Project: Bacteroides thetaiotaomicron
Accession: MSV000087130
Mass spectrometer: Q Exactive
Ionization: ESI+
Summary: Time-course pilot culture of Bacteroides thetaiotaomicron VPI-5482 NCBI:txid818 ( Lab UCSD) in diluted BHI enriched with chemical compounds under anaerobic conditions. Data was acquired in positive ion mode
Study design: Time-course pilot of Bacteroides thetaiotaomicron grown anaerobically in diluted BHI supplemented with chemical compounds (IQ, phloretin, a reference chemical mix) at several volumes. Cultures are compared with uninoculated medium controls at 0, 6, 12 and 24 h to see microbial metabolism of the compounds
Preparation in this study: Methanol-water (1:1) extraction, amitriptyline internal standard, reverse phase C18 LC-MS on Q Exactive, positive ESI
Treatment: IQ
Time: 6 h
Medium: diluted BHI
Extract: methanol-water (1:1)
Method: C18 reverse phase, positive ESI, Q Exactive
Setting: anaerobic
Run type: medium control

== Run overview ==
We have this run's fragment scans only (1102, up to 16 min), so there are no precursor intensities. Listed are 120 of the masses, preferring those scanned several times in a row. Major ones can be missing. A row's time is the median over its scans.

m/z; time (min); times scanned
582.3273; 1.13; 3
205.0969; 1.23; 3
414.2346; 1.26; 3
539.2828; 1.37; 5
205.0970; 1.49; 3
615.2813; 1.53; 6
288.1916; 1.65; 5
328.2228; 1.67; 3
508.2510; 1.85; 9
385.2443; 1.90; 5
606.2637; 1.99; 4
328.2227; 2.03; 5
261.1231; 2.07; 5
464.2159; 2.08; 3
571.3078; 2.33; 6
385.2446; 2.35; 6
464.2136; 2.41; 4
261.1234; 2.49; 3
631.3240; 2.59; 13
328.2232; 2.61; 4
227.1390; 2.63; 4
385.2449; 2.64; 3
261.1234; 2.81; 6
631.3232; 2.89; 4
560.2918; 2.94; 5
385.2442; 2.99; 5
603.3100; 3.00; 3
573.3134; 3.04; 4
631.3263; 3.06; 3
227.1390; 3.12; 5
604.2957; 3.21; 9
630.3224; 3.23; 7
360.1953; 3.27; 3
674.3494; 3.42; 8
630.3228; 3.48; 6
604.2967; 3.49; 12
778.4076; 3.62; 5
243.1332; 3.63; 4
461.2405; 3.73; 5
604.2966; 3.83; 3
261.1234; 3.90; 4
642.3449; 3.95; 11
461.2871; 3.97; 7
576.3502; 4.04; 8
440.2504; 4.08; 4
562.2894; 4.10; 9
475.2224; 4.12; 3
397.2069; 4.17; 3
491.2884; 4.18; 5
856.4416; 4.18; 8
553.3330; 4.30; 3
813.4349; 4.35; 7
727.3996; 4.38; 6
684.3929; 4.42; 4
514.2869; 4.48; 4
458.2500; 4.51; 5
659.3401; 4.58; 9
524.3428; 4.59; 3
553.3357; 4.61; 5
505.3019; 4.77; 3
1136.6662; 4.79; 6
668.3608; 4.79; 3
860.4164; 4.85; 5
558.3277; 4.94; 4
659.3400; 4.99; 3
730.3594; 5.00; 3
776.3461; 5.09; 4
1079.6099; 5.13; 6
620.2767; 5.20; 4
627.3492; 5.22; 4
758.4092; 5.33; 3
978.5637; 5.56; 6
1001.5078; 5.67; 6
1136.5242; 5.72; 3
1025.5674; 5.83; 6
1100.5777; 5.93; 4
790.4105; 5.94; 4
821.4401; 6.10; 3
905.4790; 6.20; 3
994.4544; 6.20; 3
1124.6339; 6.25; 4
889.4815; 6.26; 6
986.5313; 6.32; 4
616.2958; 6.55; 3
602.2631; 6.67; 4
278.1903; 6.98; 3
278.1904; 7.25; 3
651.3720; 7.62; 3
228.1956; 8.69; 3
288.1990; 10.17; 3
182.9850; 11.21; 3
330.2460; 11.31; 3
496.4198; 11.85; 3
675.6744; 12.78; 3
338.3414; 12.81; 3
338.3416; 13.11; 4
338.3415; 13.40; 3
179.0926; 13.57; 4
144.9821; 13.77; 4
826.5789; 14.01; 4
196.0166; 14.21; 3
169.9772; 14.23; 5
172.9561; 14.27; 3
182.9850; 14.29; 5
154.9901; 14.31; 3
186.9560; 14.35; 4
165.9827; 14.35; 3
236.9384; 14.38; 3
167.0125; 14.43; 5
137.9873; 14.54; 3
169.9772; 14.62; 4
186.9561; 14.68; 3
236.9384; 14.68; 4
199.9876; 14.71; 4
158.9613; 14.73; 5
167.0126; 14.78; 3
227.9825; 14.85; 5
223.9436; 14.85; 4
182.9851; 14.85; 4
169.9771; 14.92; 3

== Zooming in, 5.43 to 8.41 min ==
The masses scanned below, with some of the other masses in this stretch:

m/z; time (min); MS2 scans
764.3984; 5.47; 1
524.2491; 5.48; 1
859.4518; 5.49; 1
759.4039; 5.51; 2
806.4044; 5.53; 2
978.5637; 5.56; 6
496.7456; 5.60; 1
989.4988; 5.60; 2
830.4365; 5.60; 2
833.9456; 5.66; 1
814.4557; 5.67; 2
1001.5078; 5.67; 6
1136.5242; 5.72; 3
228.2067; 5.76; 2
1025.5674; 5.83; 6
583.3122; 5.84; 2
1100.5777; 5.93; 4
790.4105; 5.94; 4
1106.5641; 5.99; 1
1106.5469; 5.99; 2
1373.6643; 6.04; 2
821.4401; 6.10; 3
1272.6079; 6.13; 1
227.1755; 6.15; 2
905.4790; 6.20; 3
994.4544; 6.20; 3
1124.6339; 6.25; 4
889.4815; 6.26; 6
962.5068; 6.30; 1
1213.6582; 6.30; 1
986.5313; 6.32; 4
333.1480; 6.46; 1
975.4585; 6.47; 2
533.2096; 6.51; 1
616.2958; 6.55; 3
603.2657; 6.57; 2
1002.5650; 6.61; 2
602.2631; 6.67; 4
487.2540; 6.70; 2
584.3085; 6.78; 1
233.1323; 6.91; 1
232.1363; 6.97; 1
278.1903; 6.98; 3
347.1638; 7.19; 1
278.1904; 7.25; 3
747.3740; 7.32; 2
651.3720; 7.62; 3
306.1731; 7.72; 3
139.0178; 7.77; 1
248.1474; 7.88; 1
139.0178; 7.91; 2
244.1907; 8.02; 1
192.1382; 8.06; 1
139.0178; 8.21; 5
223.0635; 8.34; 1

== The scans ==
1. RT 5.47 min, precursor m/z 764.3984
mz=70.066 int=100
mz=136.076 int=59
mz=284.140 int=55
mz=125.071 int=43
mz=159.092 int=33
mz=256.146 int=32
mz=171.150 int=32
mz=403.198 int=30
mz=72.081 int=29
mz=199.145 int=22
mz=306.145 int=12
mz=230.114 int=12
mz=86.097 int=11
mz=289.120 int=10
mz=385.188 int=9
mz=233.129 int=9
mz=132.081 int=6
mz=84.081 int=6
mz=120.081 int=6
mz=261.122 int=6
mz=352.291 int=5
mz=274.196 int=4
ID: [M+H]+ of C39H53N7O9; probably CC(C)C(N)C(=O)NC(C(=O)NC(Cc1ccc(O)cc1)C(=O)N1CCCC1C(=O)NC(Cc1c[nH]c2ccccc12)C(=O)NC(C(=O)O)C(C)O)C(C)C or a near isomer. (p = 0.78).
Peaks: 352.291 C15H38N5O4+ | 289.120 C16H13N6+ | 284.140 C16H18N3O2+ | 233.129 C13H17N2O2+ | 199.145 C10H19N2O2+ | 171.150 C9H19N2O+ | 159.092 C10H11N2+ | 136.076 C8H10NO+ | 132.081 C9H10N+ | 125.071 C6H9N2O+ | 120.081 C8H10N+ | 86.097 C5H12N+ | 84.081 C5H10N+ | 72.081 C4H10N+ | 70.066 C4H8N+

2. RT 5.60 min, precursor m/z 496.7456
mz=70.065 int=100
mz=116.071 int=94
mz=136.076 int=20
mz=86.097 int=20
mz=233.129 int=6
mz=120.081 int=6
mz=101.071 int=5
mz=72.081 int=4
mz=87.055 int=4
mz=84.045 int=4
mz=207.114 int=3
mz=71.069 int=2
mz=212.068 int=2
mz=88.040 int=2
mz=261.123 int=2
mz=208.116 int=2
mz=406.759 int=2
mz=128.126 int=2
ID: Low-mass fragments fit 120.081 C8H10N+, 116.071 C5H10NO2+, 101.071 C4H9N2O+, 86.097 C5H12N+, 70.065 C4H8N+.

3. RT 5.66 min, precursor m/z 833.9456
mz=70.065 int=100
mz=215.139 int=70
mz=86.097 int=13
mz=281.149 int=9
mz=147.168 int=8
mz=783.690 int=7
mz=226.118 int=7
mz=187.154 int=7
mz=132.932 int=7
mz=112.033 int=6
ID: Low-mass fragments fit 86.097 C5H12N+, 70.065 C4H8N+.

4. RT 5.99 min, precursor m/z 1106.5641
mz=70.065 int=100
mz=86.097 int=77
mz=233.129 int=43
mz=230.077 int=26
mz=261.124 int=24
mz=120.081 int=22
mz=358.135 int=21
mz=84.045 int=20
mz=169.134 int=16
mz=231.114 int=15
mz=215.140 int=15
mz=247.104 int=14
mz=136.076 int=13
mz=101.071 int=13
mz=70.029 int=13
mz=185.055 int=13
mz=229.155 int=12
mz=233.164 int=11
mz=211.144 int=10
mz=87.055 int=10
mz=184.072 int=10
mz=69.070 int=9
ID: Low-mass fragments fit 136.076 C8H10NO+, 120.081 C8H10N+, 101.071 C4H9N2O+, 87.055 C3H7N2O+, 86.097 C5H12N+, 84.045 C4H6NO+, 70.065 C4H8N+, 70.029 C3H4NO+, 69.070 C5H9+.

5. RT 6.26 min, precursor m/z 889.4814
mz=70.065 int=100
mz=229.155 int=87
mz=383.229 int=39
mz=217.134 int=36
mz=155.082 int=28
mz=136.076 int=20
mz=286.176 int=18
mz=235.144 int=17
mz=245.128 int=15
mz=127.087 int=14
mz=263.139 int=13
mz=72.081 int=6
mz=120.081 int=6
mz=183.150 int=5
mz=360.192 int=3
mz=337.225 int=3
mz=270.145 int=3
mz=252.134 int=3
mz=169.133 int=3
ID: [M+H]+ of C46H64N8O10; a weak lead is CCC(C)C(NC(=O)C1CCCN1C(=O)CNC(=O)C1CCCN1C(=O)C(Cc1ccccc1)NC(=O)C1CCCN1C(=O)C(Cc1ccc(O)cc1)NC(=O)C(N)C(C)C)C(=O)O or something close to it. (p = 0.52).
Structure candidates for C46H64N8O10 [M+H]+, most likely first: CCC(C)C(NC(=O)C1CCCN1C(=O)CNC(=O)C1CCCN1C(=O)C(Cc1ccccc1)NC(=O)C1CCCN1C(=O)C(Cc1ccc(O)cc1)NC(=O)C(N)C(C)C)C(=O)O, p=0.23 | CCC(C)C(NC(=O)C1CCCN1C(=O)CNC(=O)C1CCCN1C(=O)C(Cc1ccccc1)NC(=O)C1CCCN1C(=O)C(NC(=O)C(N)Cc1ccc(O)cc1)C(C)C)C(=O)O (in silico), p=0.03 | not listed, p=0.74
Peaks: 263.139 C14H19N2O3+ | 245.128 C14H17N2O2+ | 235.144 C13H19N2O2+ | 229.155 C11H21N2O3+ | 217.134 C13H17N2O+ | 183.150 C10H19N2O+ | 155.082 C7H11N2O2+ | 136.076 C8H10NO+ | 127.087 C6H11N2O+ | 120.081 C8H10N+ | 72.081 C4H10N+ | 70.065 C4H8N+

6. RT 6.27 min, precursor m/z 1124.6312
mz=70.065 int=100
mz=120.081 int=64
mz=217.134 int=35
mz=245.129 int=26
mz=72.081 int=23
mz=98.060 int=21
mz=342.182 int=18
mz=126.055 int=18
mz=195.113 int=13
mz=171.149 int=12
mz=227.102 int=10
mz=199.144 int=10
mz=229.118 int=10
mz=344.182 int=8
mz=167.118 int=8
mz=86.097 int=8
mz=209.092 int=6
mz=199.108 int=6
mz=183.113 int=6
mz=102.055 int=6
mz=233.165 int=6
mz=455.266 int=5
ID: Low-mass fragments fit 120.081 C8H10N+, 102.055 C4H8NO2+, 86.097 C5H12N+, 72.081 C4H10N+, 70.065 C4H8N+.

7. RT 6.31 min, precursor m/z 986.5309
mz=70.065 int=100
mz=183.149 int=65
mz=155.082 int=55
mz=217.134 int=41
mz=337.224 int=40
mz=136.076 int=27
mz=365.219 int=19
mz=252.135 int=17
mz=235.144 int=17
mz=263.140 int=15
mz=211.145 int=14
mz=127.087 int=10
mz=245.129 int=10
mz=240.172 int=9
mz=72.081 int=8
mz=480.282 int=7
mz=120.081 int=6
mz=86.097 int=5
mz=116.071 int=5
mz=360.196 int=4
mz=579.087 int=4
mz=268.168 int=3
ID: [M+H]+ of C51H71N9O11; a weak lead is CCC(C)C(NC(=O)C1CCCN1C(=O)CNC(=O)C1CCCN1C(=O)C(Cc1ccccc1)NC(=O)C1CCCN1C(=O)C(Cc1ccc(O)cc1)NC(=O)C(N)C(C)C)C(=O)N1CCCC1C(=O)O or something close to it. (p = 0.52).
Structure candidates for C51H71N9O11 [M+H]+, most likely first: CCC(C)C(NC(=O)C1CCCN1C(=O)CNC(=O)C1CCCN1C(=O)C(Cc1ccccc1)NC(=O)C1CCCN1C(=O)C(Cc1ccc(O)cc1)NC(=O)C(N)C(C)C)C(=O)N1CCCC1C(=O)O, p=0.35 | not listed, p=0.65
Peaks: 263.140 C14H19N2O3+ | 252.135 C12H18N3O3+ | 245.129 C14H17N2O2+ | 240.172 C12H22N3O2+ | 235.144 C13H19N2O2+ | 217.134 C13H17N2O+ | 211.145 C11H19N2O2+ | 183.149 C10H19N2O+ | 155.082 C7H11N2O2+ | 136.076 C8H10NO+ | 127.087 C6H11N2O+ | 120.081 C8H10N+ | 116.071 C5H10NO2+ | 86.097 C5H12N+ | 72.081 C4H10N+ | 70.065 C4H8N+

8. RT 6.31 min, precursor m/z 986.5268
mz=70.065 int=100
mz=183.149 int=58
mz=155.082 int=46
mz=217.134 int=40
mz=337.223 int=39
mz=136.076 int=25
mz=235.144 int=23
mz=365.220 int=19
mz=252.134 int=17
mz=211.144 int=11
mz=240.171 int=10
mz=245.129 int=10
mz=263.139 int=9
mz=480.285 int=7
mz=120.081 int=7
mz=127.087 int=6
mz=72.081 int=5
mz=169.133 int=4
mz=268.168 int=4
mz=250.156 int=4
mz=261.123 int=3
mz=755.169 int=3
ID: Low-mass fragments fit 120.081 C8H10N+, 70.065 C4H8N+.

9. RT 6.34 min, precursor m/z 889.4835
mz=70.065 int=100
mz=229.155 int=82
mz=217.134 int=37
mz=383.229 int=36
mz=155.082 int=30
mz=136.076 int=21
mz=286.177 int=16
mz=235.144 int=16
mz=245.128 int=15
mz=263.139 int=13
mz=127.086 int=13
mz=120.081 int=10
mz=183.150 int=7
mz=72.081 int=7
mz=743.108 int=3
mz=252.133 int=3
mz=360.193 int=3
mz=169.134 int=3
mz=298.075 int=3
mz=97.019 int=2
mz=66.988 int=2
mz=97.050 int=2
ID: [M+H]+ of C46H64N8O10; a weak lead is CCC(C)C(NC(=O)C1CCCN1C(=O)CNC(=O)C1CCCN1C(=O)C(Cc1ccccc1)NC(=O)C1CCCN1C(=O)C(Cc1ccc(O)cc1)NC(=O)C(N)C(C)C)C(=O)O or something close to it. (p = 0.52).
Structure candidates for C46H64N8O10 [M+H]+, most likely first: CCC(C)C(NC(=O)C1CCCN1C(=O)CNC(=O)C1CCCN1C(=O)C(Cc1ccccc1)NC(=O)C1CCCN1C(=O)C(Cc1ccc(O)cc1)NC(=O)C(N)C(C)C)C(=O)O, p=0.23 | CCC(C)C(NC(=O)C1CCCN1C(=O)CNC(=O)C1CCCN1C(=O)C(Cc1ccccc1)NC(=O)C1CCCN1C(=O)C(NC(=O)C(N)Cc1ccc(O)cc1)C(C)C)C(=O)O (in silico), p=0.03 | not listed, p=0.74
Peaks: 263.139 C14H19N2O3+ | 245.128 C14H17N2O2+ | 235.144 C13H19N2O2+ | 229.155 C11H21N2O3+ | 217.134 C13H17N2O+ | 183.150 C10H19N2O+ | 155.082 C7H11N2O2+ | 136.076 C8H10NO+ | 127.086 C6H11N2O+ | 120.081 C8H10N+ | 72.081 C4H10N+ | 70.065 C4H8N+

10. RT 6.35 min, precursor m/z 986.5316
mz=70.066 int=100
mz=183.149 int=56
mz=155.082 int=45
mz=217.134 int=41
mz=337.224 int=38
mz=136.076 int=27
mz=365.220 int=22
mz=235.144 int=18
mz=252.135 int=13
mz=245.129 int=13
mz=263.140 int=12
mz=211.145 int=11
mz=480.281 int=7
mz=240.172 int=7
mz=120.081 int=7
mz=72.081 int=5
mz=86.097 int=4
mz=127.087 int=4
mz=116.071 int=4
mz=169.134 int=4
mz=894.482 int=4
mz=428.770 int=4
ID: [M+H]+ of C51H71N9O11; a weak lead is CCC(C)C(NC(=O)C1CCCN1C(=O)CNC(=O)C1CCCN1C(=O)C(Cc1ccccc1)NC(=O)C1CCCN1C(=O)C(Cc1ccc(O)cc1)NC(=O)C(N)C(C)C)C(=O)N1CCCC1C(=O)O or something close to it. (p = 0.52).
Structure candidates for C51H71N9O11 [M+H]+, most likely first: CCC(C)C(NC(=O)C1CCCN1C(=O)CNC(=O)C1CCCN1C(=O)C(Cc1ccccc1)NC(=O)C1CCCN1C(=O)C(Cc1ccc(O)cc1)NC(=O)C(N)C(C)C)C(=O)N1CCCC1C(=O)O, p=0.35 | not listed, p=0.65
Peaks: 263.140 C14H19N2O3+ | 252.135 C12H18N3O3+ | 245.129 C14H17N2O2+ | 235.144 C13H19N2O2+ | 217.134 C13H17N2O+ | 211.145 C11H19N2O2+ | 183.149 C10H19N2O+ | 155.082 C7H11N2O2+ | 136.076 C8H10NO+ | 127.087 C6H11N2O+ | 120.081 C8H10N+ | 116.071 C5H10NO2+ | 86.097 C5H12N+ | 72.081 C4H10N+ | 70.066 C4H8N+

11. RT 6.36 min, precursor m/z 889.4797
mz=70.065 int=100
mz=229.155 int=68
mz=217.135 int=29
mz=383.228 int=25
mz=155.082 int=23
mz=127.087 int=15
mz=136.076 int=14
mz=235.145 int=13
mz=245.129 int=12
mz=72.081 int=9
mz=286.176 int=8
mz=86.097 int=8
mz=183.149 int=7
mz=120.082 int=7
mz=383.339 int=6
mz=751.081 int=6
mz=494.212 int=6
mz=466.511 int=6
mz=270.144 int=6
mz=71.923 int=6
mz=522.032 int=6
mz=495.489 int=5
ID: [M+H]+ of C46H64N8O10; a weak lead is CCC(C)C(NC(=O)C1CCCN1C(=O)CNC(=O)C1CCCN1C(=O)C(Cc1ccccc1)NC(=O)C1CCCN1C(=O)C(Cc1ccc(O)cc1)NC(=O)C(N)C(C)C)C(=O)O or something close to it. (p = 0.52). Class: Carboxylic acids and derivatives.
Structure candidates for C46H64N8O10 [M+H]+, most likely first: CCC(C)C(NC(=O)C1CCCN1C(=O)CNC(=O)C1CCCN1C(=O)C(Cc1ccccc1)NC(=O)C1CCCN1C(=O)C(Cc1ccc(O)cc1)NC(=O)C(N)C(C)C)C(=O)O, p=0.23 | CCC(C)C(NC(=O)C1CCCN1C(=O)CNC(=O)C1CCCN1C(=O)C(Cc1ccccc1)NC(=O)C1CCCN1C(=O)C(NC(=O)C(N)Cc1ccc(O)cc1)C(C)C)C(=O)O (in silico), p=0.03 | not listed, p=0.74
Peaks: 383.339 C21H43N4O2+ | 286.176 C13H24N3O4+ | 270.144 C12H20N3O4+ | 245.129 C14H17N2O2+ | 235.145 C13H19N2O2+ | 229.155 C11H21N2O3+ | 217.135 C13H17N2O+ | 183.149 C10H19N2O+ | 155.082 C7H11N2O2+ | 136.076 C8H10NO+ | 127.087 C6H11N2O+ | 120.082 C8H10N+ | 86.097 C5H12N+ | 72.081 C4H10N+ | 70.065 C4H8N+

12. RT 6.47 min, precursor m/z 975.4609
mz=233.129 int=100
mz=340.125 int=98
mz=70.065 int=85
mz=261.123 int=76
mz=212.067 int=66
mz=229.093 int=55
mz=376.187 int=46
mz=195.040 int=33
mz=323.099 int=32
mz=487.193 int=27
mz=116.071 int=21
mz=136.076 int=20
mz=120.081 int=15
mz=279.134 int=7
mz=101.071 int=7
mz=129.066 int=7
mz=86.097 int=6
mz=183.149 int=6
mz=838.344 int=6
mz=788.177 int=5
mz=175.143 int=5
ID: Likely formula C47H62N10O13 ([M+H]+, ion C47H63N10O13+). (p = 0.86).
Peaks: 279.134 C14H19N2O4+ | 261.123 C14H17N2O3+ | 233.129 C13H17N2O2+ | 212.067 C8H10N3O4+ | 183.149 C10H19N2O+ | 175.143 C8H19N2O2+ | 136.076 C8H10NO+ | 129.066 C5H9N2O2+ | 120.081 C8H10N+ | 116.071 C5H10NO2+ | 101.071 C4H9N2O+ | 86.097 C5H12N+ | 70.065 C4H8N+

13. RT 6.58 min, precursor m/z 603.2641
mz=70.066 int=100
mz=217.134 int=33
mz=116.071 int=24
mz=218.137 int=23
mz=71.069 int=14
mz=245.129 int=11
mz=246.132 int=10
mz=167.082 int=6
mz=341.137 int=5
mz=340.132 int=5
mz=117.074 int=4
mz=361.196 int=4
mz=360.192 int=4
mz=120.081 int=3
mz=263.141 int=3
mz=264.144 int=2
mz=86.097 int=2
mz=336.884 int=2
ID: Best ion formula, uncertain: C29H40N5O7S+. What was isolated is the M+1 isotope of that ion. (p = 0.51)

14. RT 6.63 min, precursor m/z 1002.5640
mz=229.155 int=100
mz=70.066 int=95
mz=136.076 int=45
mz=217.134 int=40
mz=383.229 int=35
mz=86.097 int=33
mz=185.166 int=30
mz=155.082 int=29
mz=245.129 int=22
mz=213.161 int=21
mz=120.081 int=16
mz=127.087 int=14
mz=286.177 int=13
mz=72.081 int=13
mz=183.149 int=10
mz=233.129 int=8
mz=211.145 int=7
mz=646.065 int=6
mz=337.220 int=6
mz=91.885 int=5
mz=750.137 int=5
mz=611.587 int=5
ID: Likely formula C52H75N9O11 ([M+H]+, ion C52H76N9O11+). (p = 0.78).
Peaks: 245.129 C14H17N2O2+ | 233.129 C13H17N2O2+ | 229.155 C11H21N2O3+ | 217.134 C13H17N2O+ | 213.161 C11H21N2O2+ | 211.145 C11H19N2O2+ | 185.166 C10H21N2O+ | 183.149 C10H19N2O+ | 155.082 C7H11N2O2+ | 136.076 C8H10NO+ | 127.087 C6H11N2O+ | 120.081 C8H10N+ | 86.097 C5H12N+ | 72.081 C4H10N+ | 70.066 C4H8N+

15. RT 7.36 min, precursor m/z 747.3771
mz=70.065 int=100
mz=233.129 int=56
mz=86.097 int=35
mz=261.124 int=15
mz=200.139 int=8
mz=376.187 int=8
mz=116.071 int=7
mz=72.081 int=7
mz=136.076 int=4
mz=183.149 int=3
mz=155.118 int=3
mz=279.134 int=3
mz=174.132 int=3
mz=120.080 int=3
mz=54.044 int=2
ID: Low-mass fragments fit 116.071 C5H10NO2+, 86.097 C5H12N+, 72.081 C4H10N+, 70.065 C4H8N+.

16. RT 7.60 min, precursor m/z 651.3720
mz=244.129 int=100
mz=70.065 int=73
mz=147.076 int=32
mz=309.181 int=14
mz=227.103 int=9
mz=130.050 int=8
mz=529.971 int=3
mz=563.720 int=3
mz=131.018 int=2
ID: Likely formula C31H50N6O9 ([M+H]+, ion C31H51N6O9+). (p = 0.72).
Peaks: 244.129 C10H18N3O4+ | 147.076 C5H11N2O3+ | 130.050 C5H8NO3+ | 70.065 C4H8N+

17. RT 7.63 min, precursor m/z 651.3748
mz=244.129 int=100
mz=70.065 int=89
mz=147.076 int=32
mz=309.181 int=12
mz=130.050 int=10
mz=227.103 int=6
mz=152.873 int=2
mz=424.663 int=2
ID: Best ion formula, uncertain: C31H51N6O9+. (p = 0.77).
Peaks: 244.129 C10H18N3O4+ | 147.076 C5H11N2O3+ | 130.050 C5H8NO3+ | 70.065 C4H8N+

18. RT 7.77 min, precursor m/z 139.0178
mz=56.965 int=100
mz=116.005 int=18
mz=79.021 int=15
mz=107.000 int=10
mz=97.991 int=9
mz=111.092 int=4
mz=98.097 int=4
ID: Reads as calcium adduct ion (CaC4H7N2O+). (p = 0.92)

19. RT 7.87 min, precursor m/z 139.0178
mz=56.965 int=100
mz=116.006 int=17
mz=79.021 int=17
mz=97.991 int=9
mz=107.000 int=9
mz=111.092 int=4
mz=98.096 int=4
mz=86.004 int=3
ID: Reads as calcium adduct ion (CaC4H7N2O+). (p = 0.92)

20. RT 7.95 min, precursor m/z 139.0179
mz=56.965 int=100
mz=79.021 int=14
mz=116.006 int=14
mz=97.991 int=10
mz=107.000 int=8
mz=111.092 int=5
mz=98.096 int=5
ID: Reads as calcium adduct ion (CaC4H7N2O+). (p = 0.92)

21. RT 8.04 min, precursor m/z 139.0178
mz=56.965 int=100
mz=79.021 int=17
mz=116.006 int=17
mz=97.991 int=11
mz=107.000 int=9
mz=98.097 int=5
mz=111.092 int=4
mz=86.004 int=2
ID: Reads as calcium adduct ion (CaC4H7N2O+). (p = 0.92)

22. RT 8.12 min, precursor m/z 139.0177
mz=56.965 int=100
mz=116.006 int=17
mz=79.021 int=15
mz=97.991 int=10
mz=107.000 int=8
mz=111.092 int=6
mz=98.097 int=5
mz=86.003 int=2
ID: Reads as calcium adduct ion (CaC4H7N2O+). (p = 0.92)

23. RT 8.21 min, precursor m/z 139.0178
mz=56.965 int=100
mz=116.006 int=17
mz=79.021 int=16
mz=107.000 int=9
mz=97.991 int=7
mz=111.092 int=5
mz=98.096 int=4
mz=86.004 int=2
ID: Reads as calcium adduct ion (CaC4H7N2O+). (p = 0.92)

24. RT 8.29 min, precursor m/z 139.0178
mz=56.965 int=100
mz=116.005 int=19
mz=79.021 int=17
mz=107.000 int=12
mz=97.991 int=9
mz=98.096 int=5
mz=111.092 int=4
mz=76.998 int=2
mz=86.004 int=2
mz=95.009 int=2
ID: Reads as calcium adduct ion (CaC4H7N2O+). (p = 0.92)

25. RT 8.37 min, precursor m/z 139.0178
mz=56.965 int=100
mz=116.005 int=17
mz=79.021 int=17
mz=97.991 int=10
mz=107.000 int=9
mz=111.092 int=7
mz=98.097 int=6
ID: Reads as calcium adduct ion (CaC4H7N2O+). (p = 0.92)

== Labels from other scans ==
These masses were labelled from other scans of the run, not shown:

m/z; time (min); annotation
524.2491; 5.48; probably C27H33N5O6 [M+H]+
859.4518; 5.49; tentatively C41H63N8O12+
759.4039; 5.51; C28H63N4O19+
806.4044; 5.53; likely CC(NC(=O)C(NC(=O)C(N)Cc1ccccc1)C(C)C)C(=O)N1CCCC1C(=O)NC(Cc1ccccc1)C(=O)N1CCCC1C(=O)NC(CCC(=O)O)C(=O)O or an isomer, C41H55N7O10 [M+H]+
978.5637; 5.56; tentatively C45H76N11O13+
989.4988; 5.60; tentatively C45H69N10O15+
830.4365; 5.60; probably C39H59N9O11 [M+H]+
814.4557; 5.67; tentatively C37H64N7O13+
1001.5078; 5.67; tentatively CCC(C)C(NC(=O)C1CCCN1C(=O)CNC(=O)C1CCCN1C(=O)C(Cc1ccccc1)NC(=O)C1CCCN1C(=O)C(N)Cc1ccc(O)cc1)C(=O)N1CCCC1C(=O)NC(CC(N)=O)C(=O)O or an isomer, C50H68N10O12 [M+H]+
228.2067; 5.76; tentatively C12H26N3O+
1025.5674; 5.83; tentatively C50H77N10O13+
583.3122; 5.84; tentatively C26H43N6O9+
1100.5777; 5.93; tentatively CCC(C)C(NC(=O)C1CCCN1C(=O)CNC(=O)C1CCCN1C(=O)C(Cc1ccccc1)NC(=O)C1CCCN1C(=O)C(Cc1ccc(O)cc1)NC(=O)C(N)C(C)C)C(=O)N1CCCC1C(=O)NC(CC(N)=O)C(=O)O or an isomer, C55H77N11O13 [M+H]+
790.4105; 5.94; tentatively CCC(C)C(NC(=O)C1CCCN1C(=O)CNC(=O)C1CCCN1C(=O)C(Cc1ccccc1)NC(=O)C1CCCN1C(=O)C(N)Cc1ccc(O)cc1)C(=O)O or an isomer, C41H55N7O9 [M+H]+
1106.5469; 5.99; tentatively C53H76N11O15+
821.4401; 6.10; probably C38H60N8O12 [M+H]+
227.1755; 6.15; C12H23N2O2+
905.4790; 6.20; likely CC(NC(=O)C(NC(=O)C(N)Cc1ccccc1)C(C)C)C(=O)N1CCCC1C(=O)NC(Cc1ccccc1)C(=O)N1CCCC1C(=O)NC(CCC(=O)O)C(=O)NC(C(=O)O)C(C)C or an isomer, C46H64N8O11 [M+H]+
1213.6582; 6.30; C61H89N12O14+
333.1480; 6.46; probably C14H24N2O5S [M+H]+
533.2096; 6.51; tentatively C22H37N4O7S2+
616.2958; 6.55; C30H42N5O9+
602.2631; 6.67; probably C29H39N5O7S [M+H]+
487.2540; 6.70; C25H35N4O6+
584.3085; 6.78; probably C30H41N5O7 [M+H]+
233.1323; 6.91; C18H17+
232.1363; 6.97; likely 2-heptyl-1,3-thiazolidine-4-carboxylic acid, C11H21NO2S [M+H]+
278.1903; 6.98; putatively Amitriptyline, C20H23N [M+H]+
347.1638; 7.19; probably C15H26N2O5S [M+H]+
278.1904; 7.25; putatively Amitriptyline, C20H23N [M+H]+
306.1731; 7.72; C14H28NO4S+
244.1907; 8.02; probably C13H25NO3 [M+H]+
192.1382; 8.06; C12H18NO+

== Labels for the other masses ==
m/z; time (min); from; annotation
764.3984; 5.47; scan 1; likely CC(C)C(N)C(=O)NC(C(=O)NC(Cc1ccc(O)cc1)C(=O)N1CCCC1C(=O)NC(Cc1c[nH]c2ccccc12)C(=O)NC(C(=O)O)C(C)O)C(C)C or an isomer, C39H53N7O9 [M+H]+
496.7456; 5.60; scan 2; unassigned
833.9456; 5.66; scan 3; unassigned
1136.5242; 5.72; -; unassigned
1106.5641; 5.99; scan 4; unassigned
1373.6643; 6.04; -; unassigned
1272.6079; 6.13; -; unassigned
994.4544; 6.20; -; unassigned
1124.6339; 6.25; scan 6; unassigned
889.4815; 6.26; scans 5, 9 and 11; tentatively CCC(C)C(NC(=O)C1CCCN1C(=O)CNC(=O)C1CCCN1C(=O)C(Cc1ccccc1)NC(=O)C1CCCN1C(=O)C(Cc1ccc(O)cc1)NC(=O)C(N)C(C)C)C(=O)O or an isomer, C46H64N8O10 [M+H]+
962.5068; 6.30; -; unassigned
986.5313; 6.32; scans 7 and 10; tentatively CCC(C)C(NC(=O)C1CCCN1C(=O)CNC(=O)C1CCCN1C(=O)C(Cc1ccccc1)NC(=O)C1CCCN1C(=O)C(Cc1ccc(O)cc1)NC(=O)C(N)C(C)C)C(=O)N1CCCC1C(=O)O or an isomer, C51H71N9O11 [M+H]+
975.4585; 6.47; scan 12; probably C47H62N10O13 [M+H]+
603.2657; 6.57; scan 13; perhaps an isotope peak of C29H40N5O7S+
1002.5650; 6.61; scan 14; probably C52H75N9O11 [M+H]+
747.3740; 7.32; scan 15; unassigned
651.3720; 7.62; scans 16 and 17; probably C31H50N6O9 [M+H]+
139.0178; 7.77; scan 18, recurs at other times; probably a calcium adduct ion (perhaps background, or a peak's tail)
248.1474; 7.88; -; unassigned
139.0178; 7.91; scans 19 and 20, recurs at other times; probably a calcium adduct ion (perhaps background, or a peak's tail)
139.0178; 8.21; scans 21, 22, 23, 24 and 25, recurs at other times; probably a calcium adduct ion (perhaps background, or a peak's tail)
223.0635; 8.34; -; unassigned